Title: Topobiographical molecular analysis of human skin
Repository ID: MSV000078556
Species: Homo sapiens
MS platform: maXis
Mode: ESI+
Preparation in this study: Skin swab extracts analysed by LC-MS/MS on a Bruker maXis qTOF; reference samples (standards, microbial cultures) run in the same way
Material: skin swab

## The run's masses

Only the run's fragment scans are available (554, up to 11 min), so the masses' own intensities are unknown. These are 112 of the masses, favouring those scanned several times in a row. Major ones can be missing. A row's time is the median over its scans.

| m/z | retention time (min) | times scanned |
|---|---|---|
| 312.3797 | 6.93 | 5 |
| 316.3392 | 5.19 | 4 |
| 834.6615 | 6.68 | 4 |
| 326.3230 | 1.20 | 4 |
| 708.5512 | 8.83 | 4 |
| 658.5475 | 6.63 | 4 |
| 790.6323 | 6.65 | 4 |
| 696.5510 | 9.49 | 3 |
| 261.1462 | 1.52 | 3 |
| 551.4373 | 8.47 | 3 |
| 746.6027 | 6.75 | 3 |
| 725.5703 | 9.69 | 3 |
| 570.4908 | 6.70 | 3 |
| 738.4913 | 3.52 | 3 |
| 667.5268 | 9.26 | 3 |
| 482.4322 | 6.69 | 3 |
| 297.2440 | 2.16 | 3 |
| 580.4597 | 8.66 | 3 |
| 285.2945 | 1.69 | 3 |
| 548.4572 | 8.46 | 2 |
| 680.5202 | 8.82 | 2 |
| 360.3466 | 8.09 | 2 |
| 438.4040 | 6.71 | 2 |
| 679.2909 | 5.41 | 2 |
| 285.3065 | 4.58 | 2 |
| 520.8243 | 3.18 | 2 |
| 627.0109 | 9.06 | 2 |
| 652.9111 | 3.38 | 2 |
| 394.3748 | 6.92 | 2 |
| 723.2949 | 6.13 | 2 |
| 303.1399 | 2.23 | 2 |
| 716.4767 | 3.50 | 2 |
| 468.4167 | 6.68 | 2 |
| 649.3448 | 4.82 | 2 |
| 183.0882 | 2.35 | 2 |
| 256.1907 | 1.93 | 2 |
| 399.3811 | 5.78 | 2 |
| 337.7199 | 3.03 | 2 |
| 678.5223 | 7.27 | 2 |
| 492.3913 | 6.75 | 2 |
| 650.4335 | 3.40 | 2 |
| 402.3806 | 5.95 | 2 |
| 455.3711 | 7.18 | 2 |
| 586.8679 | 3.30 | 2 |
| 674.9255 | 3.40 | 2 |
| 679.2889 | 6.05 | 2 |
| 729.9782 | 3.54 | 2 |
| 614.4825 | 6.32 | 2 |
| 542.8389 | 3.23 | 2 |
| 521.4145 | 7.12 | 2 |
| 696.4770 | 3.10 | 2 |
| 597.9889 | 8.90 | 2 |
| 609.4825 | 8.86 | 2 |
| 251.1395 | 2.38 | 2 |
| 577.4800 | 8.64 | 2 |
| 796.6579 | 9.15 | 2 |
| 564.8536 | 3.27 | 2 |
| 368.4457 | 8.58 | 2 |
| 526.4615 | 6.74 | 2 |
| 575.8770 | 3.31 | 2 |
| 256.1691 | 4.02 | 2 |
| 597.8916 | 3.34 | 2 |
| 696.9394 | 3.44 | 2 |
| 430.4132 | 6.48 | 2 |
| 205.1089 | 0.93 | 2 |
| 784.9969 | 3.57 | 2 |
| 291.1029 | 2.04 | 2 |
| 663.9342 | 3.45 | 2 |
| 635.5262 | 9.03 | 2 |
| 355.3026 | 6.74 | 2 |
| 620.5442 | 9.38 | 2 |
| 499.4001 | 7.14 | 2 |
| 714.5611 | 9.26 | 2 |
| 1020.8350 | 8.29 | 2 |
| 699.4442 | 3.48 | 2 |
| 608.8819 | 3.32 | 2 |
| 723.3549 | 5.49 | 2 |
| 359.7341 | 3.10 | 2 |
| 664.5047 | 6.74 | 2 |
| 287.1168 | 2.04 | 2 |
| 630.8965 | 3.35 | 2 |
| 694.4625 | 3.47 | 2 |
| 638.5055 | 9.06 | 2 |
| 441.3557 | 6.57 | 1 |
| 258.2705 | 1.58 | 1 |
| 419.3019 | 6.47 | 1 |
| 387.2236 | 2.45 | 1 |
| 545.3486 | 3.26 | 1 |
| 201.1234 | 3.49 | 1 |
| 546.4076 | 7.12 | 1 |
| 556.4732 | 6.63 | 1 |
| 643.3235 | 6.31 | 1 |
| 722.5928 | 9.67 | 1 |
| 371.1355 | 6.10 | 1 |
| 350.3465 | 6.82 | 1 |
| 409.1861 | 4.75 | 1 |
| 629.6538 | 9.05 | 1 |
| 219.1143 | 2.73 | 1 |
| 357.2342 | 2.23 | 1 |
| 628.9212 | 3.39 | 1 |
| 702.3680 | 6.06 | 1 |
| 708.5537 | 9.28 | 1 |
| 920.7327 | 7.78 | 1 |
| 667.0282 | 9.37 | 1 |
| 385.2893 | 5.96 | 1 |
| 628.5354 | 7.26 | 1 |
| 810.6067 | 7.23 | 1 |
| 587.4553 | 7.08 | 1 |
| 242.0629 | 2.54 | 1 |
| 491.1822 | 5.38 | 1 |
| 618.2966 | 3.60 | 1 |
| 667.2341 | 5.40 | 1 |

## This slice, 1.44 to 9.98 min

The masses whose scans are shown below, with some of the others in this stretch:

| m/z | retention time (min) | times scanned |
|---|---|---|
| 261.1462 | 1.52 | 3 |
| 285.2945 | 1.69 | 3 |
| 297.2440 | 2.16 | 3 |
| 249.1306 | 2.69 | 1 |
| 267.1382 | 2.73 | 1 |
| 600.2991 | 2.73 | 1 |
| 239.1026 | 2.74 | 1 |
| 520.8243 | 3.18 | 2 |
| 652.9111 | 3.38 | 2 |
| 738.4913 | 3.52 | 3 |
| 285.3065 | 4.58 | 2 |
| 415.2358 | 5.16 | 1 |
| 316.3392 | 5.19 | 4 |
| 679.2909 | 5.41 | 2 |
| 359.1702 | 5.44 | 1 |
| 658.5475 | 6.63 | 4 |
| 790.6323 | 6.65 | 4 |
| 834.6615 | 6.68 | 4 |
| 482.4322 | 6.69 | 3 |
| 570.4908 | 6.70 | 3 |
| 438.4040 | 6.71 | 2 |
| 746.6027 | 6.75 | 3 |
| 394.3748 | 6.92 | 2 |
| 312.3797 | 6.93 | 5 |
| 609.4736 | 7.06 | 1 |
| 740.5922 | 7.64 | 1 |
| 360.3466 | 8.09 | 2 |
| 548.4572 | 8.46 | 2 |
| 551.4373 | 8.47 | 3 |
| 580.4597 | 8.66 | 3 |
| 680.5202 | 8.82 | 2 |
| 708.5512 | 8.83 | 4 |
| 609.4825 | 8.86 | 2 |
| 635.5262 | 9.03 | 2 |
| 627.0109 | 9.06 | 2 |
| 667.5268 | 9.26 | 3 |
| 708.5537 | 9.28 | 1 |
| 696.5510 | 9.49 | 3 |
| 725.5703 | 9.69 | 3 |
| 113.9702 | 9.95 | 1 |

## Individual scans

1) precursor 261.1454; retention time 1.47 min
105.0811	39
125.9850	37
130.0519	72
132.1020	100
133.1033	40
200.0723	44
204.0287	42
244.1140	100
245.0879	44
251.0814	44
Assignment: Tentatively gamma-Glutamylleucine, CC(C)CC(NC(=O)CCC(N)C(=O)O)C(=O)O or a related isomer (C11H20N2O5, [M+H]+).

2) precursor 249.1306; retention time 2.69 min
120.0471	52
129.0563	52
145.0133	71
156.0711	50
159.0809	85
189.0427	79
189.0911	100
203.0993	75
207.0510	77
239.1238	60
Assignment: Ion formula probably C11H21O6+. A better scan would help confirm this.

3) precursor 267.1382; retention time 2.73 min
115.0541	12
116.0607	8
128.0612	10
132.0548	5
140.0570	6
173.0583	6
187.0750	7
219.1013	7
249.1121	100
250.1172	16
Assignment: Likely metal adduct ion. (p = 0.64)

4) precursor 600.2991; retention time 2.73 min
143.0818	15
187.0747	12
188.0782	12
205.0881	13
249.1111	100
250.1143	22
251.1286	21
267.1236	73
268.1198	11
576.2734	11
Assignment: Ion formula probably C29H46NO12+. A better scan would help confirm this. (p = 0.79).
Assigned peaks:
187.0747 C12H11O2+
249.1111 C14H17O4+

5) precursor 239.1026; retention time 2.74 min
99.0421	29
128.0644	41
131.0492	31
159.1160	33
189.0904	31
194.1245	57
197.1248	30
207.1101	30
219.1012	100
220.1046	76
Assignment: Ion formula probably C11H15N2O4+. A better scan would help confirm this.

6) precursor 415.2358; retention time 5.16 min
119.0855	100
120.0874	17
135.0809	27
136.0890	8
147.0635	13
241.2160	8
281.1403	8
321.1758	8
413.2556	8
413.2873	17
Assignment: Ion formula probably C27H31N2O2+. A better scan would help confirm this. (p = 0.74).
Assigned peaks:
119.0855 C9H11+
135.0809 C9H11O+

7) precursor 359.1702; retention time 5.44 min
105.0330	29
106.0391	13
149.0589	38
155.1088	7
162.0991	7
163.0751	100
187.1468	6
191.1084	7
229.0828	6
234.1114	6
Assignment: Ion formula probably C17H27O8+. Another ion of the same compound would help confirm this. (p = 0.74).
Assigned peaks:
105.0330 C7H5O+
149.0589 C9H9O2+
163.0751 C10H11O2+
187.1468 C14H19+
229.0828 C14H13O3+

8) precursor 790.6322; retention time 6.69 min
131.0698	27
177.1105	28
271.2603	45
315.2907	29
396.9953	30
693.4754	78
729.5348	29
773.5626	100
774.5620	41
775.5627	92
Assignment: Ion formula probably C44H89NO8P+.

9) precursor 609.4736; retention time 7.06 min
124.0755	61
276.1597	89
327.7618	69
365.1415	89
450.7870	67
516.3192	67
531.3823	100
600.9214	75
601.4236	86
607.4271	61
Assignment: Ion formula probably C34H66NaO7+. Another ion of the same compound would help confirm this.

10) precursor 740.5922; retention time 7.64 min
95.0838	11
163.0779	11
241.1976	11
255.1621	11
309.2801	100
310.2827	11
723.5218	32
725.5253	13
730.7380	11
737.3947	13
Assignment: Ion formula probably C43H83NO6P+. Another ion of the same compound would help confirm this. (p = 0.55).
Assigned peaks:
95.0838 C7H11+
309.2801 C20H37O2+

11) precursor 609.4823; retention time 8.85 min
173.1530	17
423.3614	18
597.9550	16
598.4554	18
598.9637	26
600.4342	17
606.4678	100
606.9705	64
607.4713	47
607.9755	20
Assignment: Ion formula probably C35H65N2O6+. Another ion of the same compound would help confirm this.

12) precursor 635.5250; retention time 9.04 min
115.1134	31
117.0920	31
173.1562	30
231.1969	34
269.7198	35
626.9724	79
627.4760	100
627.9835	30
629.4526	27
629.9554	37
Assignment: Ion formula probably C39H71O6+. A better scan would help confirm this.

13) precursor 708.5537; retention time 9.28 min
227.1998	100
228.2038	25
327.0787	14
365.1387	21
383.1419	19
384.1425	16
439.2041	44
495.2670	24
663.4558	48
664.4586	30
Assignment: Ion formula probably C38H78NO10+. A better scan would help confirm this.

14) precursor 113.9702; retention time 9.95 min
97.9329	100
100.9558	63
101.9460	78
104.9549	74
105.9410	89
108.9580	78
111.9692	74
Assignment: Likely inorganic or metal-containing ion. A better scan would help confirm this. (p = 0.63)

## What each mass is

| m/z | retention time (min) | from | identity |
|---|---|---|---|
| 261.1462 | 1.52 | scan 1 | tentatively gamma-Glutamylleucine or an isomer, C11H20N2O5 [M+H]+ |
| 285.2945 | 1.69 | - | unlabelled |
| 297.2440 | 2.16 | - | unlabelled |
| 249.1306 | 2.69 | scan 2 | tentatively C11H21O6+ |
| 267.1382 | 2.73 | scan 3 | probably a metal adduct ion |
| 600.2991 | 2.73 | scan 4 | tentatively C29H46NO12+ |
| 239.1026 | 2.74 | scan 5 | tentatively C11H15N2O4+ |
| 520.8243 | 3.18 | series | probably a PEG-type polymer or detergent, one of a series 44.026 Da apart in neutral mass |
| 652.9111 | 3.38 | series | probably a PEG-type polymer or detergent, one of a series 44.026 Da apart in neutral mass |
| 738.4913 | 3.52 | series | probably a PEG-type polymer or detergent, one of a series 44.026 Da apart in neutral mass |
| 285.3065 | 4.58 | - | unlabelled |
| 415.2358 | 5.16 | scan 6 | tentatively C27H31N2O2+ |
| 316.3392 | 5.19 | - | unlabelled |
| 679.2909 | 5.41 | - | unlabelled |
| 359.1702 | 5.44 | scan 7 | tentatively C17H27O8+ |
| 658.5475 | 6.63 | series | probably a PEG-type polymer or detergent, one of a series 44.026 Da apart in neutral mass |
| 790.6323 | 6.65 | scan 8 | tentatively C44H89NO8P+, in a PEG-type series, so probably a contaminant |
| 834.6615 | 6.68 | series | probably a PEG-type polymer or detergent, one of a series 44.026 Da apart in neutral mass |
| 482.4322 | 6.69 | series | probably a PEG-type polymer or detergent, one of a series 44.026 Da apart in neutral mass |
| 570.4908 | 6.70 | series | probably a PEG-type polymer or detergent, one of a series 44.026 Da apart in neutral mass |
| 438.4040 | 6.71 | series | probably a PEG-type polymer or detergent, one of a series 44.026 Da apart in neutral mass |
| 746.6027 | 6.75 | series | probably a PEG-type polymer or detergent, one of a series 44.026 Da apart in neutral mass |
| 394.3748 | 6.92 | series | probably a PEG-type polymer or detergent, one of a series 44.026 Da apart in neutral mass |
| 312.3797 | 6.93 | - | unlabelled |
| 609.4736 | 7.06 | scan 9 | tentatively C34H66NaO7+ |
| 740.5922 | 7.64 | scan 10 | tentatively C43H83NO6P+ |
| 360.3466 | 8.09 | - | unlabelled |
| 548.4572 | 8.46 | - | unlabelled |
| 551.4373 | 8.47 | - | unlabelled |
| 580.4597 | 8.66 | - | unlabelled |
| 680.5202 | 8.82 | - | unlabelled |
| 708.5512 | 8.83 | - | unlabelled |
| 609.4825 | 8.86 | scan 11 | tentatively C35H65N2O6+ |
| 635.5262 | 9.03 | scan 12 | tentatively C39H71O6+ |
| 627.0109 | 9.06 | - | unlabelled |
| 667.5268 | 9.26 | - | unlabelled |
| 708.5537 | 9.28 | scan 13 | tentatively C38H78NO10+ |
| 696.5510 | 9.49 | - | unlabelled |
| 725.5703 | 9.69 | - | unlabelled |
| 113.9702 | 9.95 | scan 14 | probably an inorganic or metal-containing ion |